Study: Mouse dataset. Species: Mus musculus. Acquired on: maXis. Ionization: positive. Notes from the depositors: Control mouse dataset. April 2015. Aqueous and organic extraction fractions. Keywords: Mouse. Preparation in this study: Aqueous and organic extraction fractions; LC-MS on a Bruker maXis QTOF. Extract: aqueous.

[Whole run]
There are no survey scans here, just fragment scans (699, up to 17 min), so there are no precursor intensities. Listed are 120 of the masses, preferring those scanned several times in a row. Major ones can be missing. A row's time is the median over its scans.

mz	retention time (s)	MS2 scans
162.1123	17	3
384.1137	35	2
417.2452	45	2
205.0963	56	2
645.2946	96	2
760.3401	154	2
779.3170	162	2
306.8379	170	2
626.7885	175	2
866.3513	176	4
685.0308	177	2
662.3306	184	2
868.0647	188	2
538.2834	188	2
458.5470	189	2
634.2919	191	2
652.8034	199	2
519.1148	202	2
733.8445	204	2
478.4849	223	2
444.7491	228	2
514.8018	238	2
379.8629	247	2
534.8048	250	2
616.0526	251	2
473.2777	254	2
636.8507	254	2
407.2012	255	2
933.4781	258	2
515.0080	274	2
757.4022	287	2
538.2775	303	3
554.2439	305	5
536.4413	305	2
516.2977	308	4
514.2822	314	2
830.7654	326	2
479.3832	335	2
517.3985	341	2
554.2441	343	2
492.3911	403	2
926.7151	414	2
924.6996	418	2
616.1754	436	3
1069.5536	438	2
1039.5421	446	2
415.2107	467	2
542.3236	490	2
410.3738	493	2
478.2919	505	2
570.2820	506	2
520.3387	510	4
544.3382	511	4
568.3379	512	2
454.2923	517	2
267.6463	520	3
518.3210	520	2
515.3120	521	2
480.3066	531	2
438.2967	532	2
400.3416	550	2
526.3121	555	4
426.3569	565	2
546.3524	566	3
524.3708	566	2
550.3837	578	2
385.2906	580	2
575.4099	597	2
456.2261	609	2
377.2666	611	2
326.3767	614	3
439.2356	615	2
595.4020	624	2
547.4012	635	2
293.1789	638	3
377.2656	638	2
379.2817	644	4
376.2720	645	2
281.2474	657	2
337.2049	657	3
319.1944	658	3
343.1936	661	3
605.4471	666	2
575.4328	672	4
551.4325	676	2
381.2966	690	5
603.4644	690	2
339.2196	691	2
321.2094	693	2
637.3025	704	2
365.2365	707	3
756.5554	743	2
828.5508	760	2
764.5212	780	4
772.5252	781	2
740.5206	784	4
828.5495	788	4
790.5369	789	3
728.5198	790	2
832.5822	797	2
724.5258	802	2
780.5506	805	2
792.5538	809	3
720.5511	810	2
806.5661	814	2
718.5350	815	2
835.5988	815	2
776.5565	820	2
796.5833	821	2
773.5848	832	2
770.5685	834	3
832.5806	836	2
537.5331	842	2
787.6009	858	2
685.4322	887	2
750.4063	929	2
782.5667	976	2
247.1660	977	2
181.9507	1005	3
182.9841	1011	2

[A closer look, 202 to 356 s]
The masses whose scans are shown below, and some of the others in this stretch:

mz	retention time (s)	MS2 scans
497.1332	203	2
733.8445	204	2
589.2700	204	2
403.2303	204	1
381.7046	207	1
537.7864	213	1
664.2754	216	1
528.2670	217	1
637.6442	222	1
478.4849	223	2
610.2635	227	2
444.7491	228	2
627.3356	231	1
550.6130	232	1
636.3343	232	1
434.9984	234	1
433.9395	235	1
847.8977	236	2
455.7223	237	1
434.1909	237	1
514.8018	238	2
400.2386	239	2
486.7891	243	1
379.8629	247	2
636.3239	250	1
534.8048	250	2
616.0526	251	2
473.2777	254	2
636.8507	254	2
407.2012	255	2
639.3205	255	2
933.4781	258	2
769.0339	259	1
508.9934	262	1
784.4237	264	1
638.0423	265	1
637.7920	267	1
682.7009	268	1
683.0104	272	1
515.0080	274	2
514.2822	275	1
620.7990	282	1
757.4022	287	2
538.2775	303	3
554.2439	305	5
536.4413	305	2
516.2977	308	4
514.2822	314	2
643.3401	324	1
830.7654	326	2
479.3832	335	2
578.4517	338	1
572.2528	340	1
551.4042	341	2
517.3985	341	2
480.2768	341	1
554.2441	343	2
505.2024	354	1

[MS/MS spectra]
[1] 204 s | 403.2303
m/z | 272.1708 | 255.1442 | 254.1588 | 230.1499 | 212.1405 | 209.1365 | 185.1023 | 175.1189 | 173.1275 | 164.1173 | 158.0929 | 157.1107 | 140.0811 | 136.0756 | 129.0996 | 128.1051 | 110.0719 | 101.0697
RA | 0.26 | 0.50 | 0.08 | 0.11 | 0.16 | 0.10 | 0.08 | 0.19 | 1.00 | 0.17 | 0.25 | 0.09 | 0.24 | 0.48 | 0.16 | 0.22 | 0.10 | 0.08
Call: Ion formula probably C16H31N6O6+. The call may need more than this one scan. Estimated probability 0.63.

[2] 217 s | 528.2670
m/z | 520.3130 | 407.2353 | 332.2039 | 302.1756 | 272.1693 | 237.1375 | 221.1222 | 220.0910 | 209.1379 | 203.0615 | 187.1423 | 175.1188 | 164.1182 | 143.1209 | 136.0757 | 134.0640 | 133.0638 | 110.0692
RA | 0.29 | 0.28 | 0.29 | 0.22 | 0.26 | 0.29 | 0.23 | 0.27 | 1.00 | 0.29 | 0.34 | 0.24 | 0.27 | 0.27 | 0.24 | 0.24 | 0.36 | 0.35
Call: Small ions: 136.0757 C8H10NO+. Often a marker: 136.0757 (tyrosine immonium); isomers are possible.

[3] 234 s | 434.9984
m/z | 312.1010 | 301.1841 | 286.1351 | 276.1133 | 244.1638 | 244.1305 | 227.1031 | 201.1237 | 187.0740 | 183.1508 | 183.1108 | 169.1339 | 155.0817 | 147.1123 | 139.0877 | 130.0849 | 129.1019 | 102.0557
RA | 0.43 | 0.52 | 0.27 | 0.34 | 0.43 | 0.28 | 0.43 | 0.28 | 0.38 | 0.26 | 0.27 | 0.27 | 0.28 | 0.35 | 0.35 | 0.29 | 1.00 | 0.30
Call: Small ions: 169.1339 C9H17N2O+, 102.0557 C4H8NO2+.

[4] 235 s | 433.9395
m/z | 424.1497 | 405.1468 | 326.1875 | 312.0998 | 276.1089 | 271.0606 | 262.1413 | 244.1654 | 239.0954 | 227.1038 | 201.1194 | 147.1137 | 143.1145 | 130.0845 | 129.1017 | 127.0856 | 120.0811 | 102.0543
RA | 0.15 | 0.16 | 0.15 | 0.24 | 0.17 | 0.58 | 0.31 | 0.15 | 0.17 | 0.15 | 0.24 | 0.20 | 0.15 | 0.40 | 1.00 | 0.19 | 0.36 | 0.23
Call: Small ions: 120.0811 C8H10N+, 102.0543 C4H8NO2+. Often a marker: 120.0811 (phenylalanine immonium); isomers are possible.

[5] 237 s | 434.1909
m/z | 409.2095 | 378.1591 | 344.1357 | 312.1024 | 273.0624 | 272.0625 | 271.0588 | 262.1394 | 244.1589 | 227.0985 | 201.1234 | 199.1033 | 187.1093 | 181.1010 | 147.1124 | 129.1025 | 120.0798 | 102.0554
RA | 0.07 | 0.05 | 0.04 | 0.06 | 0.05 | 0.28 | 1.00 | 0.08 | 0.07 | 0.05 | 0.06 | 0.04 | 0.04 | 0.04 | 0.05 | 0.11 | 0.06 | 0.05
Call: Small ions: 129.1025 C6H13N2O+, 120.0798 C8H10N+, 102.0554 C4H8NO2+.

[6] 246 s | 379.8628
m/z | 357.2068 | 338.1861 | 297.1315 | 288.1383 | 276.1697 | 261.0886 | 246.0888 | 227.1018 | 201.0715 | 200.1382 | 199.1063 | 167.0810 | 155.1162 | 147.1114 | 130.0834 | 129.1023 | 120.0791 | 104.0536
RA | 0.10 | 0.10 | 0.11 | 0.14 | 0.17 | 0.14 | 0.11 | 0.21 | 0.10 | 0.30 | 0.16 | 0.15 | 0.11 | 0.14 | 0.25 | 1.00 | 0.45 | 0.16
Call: Small ions: 147.1114 C6H15N2O2+, 129.1023 C6H13N2O+.

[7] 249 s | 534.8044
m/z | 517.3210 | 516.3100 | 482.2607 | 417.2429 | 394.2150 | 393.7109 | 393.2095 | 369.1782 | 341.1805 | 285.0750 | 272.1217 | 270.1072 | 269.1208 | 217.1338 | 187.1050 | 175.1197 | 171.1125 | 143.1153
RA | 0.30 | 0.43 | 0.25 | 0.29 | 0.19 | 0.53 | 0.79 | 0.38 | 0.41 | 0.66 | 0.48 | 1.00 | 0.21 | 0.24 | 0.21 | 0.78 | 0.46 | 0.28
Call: Unassigned.

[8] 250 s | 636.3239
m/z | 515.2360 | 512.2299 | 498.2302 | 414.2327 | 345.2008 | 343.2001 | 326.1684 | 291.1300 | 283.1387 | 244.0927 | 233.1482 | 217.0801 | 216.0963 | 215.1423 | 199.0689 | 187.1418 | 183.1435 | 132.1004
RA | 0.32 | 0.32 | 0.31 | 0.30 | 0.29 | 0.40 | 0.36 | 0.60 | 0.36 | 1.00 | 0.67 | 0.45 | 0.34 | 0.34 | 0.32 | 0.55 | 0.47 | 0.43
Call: No confident match or formula.

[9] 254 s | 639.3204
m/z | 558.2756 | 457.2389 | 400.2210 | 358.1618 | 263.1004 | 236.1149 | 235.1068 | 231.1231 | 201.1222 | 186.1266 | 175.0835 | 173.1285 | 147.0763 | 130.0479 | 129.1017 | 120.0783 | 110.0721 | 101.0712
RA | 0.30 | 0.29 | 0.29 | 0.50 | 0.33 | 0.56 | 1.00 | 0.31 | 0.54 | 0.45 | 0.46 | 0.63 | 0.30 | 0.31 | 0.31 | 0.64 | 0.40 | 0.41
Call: Small ions: 101.0712 C4H9N2O+.

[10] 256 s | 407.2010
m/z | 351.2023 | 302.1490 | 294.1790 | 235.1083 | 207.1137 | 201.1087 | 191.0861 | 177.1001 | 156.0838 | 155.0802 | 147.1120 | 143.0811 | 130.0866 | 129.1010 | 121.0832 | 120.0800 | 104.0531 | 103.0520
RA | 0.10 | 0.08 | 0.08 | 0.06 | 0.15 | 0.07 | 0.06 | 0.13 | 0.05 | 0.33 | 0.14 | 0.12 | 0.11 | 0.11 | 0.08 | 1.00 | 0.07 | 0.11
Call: Small ions: 130.0866 C6H12NO2+, 120.0800 C8H10N+. Often a marker: 120.0800 (phenylalanine immonium); isomers are possible.

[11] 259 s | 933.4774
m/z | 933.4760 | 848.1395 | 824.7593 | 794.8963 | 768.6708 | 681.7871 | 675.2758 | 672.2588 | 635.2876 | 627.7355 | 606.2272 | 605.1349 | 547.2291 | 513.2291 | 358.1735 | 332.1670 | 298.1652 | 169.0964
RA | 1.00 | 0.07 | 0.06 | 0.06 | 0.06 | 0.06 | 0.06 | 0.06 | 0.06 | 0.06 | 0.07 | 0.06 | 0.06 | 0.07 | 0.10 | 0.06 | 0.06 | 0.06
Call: Ion formula probably C46H65N10O11+. This ion alone may not settle the call. Estimated probability 0.63.

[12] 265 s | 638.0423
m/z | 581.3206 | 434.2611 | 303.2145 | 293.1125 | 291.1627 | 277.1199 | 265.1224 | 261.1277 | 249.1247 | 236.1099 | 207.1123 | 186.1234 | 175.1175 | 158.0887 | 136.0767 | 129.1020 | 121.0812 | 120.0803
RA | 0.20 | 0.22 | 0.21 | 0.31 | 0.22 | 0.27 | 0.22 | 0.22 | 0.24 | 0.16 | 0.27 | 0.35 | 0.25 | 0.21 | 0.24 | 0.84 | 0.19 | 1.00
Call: Small ions: 120.0803 C8H10N+. Often a marker: 120.0803 (phenylalanine immonium); isomers are possible.

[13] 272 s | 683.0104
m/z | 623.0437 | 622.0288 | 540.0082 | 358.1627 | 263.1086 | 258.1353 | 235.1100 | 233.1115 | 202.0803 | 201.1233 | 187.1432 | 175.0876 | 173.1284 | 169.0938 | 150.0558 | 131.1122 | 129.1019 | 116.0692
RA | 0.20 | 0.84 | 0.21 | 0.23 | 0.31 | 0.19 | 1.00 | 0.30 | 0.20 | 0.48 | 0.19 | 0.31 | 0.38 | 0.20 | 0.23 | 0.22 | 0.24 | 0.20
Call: Small ions: 116.0692 C5H10NO2+.

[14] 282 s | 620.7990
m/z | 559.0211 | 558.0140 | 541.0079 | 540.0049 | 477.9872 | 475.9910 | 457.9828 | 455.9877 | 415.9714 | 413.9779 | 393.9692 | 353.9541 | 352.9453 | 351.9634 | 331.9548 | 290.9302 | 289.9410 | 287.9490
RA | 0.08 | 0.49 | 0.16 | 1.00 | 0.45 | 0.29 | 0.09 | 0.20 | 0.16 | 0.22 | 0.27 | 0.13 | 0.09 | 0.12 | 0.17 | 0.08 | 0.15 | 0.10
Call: Likely inorganic or metal-containing ion. Estimated probability 0.80.

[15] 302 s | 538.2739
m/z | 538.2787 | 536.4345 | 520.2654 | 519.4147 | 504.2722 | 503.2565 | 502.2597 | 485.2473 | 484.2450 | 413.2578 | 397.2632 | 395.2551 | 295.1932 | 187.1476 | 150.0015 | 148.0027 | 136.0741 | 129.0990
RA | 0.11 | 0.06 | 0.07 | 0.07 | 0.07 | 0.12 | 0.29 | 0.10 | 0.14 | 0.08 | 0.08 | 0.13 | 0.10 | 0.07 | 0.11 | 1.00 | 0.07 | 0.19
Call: Formula candidates: C22H46NNaO10P+, score 0.18; C28H45NO5PS+, score 0.09.

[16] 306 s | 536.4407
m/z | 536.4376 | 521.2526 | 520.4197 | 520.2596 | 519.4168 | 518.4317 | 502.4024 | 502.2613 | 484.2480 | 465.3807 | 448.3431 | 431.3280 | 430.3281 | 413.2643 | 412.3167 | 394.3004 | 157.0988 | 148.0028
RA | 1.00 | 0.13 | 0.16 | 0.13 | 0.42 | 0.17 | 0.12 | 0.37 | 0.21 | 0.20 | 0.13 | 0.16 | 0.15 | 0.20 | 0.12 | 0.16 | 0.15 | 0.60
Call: Neutral losses: H2O to 518.4317. Fragment formulas: 519.4168 C31H55N2O4+, 465.3807 C31H49N2O+. Ion formula probably C31H58N3O4+.

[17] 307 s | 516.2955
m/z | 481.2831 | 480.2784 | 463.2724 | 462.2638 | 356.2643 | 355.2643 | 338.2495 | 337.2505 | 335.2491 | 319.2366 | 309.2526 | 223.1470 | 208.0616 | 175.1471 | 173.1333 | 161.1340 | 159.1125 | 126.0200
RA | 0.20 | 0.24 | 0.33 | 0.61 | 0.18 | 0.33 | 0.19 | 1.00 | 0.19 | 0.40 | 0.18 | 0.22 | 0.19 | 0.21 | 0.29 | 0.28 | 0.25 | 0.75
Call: Neutral losses: 3 H2O to 462.2638. Tentatively taurohyocholic acid, CC(CCC(=O)NCCS(=O)(=O)O)C1CCC2C3C(O)C(O)C4CC(O)CCC4(C)C3CCC12C (C26H45NO7S, [M+H]+). Estimated probability 0.54. Class: Steroids and steroid derivatives.
Ranked candidates for C26H45NO7S [M+H]+: taurohyocholic acid, CC(CCC(=O)NCCS(=O)(=O)O)C1CCC2C3C(O)C(O)C4CC(O)CCC4(C)C3CCC12C (54%); CC(CCC(=O)NCCS(=O)(=O)O)C1CCC2C3(O)CCC4CC(O)CCC4(C)C3CC(O)C12C (6%); CC(CCC(=O)NCCS(=O)(=O)O)C1CCC2(O)C3C(O)CC4CC(O)CCC4(C)C3CCC12C (4%); other (36%)

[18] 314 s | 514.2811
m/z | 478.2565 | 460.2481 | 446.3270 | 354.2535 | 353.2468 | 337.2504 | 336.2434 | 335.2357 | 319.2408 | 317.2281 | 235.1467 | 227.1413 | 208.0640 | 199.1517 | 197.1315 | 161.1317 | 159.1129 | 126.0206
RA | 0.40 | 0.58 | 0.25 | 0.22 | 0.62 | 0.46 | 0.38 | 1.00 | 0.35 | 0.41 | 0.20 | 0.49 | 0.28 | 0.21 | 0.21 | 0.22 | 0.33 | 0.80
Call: Neutral losses: 2 H2O to 478.2565, 3 H2O to 460.2481. Assigned ions: 460.2481 C26H38NO4S+, 335.2357 C24H31O+, 126.0206 C2H8NO3S+. Tentatively 7-oxo-taurodeoxycholate, CC(CCC(=O)NCCS(=O)(=O)O)C1CCC2C3C(=O)CC4CC(O)CCC4(C)C3CC(O)C12C (C26H43NO7S, [M+H]+). Estimated probability 0.65. Class: Steroids and steroid derivatives.
Ranked candidates for C26H43NO7S [M+H]+: 7-oxo-taurodeoxycholate, CC(CCC(=O)NCCS(=O)(=O)O)C1CCC2C3C(=O)CC4CC(O)CCC4(C)C3CC(O)C12C (65%); other (35%)

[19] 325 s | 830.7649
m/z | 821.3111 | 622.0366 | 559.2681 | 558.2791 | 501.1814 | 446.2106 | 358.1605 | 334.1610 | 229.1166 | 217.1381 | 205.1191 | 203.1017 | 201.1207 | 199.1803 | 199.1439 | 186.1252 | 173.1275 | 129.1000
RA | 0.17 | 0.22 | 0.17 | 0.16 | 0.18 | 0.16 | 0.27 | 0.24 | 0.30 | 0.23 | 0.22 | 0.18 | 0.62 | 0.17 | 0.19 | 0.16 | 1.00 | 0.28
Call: Unknown.

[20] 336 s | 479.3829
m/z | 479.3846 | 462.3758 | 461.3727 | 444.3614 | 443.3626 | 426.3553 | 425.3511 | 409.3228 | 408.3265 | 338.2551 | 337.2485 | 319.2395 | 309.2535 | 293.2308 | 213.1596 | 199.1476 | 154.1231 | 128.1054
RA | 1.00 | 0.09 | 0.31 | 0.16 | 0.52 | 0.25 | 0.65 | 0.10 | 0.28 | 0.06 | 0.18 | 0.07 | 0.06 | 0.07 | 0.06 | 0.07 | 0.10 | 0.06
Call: Neutral losses: H2O to 461.3727, 2 H2O to 443.3626, 3 H2O to 425.3511. Fragment formulas: 461.3727 C28H49N2O3+, 443.3626 C28H47N2O2+, 425.3511 C28H45N2O+, 408.3265 C28H42NO+. [M+H]+ of C28H50N2O4; probably Putrescine-CA, CC(CCC(=O)NCCCCN)C1CCC2C3C(O)CC4CC(O)CCC4(C)C3CC(O)C12C or a near isomer. Estimated probability 0.89. Class: Steroids and steroid derivatives.
Ranked candidates for C28H50N2O4 [M+H]+: Putrescine-CA, CC(CCC(=O)NCCCCN)C1CCC2C3C(O)CC4CC(O)CCC4(C)C3CC(O)C12C (48%); CC(CCC(=O)NCCCCN)C1CCC2C3C(O)C(O)C4CC(O)CCC4(C)C3CCC12C (in silico) (3%); other (49%)

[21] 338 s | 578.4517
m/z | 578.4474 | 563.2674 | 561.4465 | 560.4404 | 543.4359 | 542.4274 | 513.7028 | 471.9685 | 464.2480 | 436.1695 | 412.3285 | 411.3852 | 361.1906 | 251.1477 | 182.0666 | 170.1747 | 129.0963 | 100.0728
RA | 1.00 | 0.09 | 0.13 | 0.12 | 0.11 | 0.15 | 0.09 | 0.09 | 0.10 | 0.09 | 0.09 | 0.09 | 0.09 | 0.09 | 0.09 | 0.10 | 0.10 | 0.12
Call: Neutral losses: H2O to 560.4404, 2 H2O to 542.4274. Ion formula probably C33H60N3O5+. This scan alone may not settle the call.

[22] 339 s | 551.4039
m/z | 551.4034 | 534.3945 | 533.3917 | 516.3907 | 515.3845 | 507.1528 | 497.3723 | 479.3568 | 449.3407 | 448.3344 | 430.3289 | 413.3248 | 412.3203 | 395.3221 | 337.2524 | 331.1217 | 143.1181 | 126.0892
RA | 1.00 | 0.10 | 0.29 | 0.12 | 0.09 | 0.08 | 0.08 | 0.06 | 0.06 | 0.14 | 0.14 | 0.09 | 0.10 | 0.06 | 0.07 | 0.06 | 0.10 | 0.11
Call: Neutral losses: H2O to 533.3917, 2 H2O to 515.3845, 3 H2O to 497.3723. Fragments: 533.3917 C31H53N2O5+, 430.3289 C27H44NO3+, 143.1181 C7H15N2O+. Ion formula probably C31H55N2O6+. Estimated probability 0.81.

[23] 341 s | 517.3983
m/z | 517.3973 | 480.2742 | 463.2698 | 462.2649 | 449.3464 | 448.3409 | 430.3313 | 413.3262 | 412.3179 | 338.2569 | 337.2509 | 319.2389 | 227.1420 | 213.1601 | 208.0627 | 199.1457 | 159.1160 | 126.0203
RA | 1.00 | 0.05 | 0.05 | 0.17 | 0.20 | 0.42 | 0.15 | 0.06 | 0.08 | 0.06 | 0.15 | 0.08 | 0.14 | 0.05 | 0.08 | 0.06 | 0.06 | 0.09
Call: Small ions: 159.1160 C12H15+.

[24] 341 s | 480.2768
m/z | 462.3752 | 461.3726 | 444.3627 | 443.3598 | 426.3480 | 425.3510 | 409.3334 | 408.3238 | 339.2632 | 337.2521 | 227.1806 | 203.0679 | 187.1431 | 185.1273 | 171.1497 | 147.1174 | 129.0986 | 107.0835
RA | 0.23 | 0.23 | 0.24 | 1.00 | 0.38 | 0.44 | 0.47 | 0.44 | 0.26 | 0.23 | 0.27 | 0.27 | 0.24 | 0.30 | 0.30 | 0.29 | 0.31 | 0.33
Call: Ion formula probably C26H42NO5S+. This scan alone may not settle the call. Some main peaks are unassigned, so the spectrum may be mixed.

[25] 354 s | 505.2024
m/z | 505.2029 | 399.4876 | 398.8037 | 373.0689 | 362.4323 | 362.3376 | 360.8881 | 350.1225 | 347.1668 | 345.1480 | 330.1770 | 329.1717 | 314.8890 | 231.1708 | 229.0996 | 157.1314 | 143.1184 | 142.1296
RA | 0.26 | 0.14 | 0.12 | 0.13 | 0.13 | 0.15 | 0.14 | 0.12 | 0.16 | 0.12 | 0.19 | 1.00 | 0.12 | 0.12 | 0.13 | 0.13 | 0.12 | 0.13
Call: Neutral losses: C6H8O6 to 329.1717. Assigned ions: 231.1708 C14H24NaO+, 229.0996 C18H13+. Ion formula probably C24H34NaO10+. Some main peaks are unassigned, so the spectrum may be mixed.

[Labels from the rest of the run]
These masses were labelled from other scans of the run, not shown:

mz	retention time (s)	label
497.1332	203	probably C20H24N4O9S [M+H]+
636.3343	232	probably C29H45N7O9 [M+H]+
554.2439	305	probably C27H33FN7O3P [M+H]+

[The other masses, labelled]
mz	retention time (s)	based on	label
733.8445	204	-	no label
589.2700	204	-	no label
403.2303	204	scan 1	tentatively C16H31N6O6+
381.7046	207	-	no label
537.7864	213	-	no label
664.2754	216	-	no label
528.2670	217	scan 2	no label
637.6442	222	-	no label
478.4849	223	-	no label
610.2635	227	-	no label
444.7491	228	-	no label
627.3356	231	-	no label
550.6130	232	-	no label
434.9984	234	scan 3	no label
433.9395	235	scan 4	no label
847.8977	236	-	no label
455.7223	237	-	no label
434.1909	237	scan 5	no label
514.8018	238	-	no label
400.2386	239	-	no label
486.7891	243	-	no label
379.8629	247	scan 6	no label
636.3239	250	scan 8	no label
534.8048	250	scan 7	no label
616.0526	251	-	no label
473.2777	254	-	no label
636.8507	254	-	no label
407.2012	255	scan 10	no label
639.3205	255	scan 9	no label
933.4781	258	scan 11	tentatively C46H65N10O11+
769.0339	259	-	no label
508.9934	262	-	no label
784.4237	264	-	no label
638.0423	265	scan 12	no label
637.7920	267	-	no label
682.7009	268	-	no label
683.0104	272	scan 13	no label
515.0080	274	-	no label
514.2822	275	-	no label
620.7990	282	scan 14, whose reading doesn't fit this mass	no label
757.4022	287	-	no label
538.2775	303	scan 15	no label
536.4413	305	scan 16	tentatively C31H58N3O4+
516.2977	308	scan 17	tentatively taurohyocholic acid, C26H45NO7S [M+H]+
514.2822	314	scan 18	tentatively 7-oxo-taurodeoxycholate, C26H43NO7S [M+H]+
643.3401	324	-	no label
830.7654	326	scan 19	no label
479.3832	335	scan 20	likely Putrescine-CA or an isomer, C28H50N2O4 [M+H]+
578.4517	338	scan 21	tentatively C33H60N3O5+
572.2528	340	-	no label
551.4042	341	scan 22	tentatively C31H55N2O6+
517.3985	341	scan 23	no label
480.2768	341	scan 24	tentatively C26H42NO5S+ (the spectrum may be mixed)
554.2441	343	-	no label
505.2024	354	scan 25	tentatively C24H34NaO10+ (the spectrum may be mixed)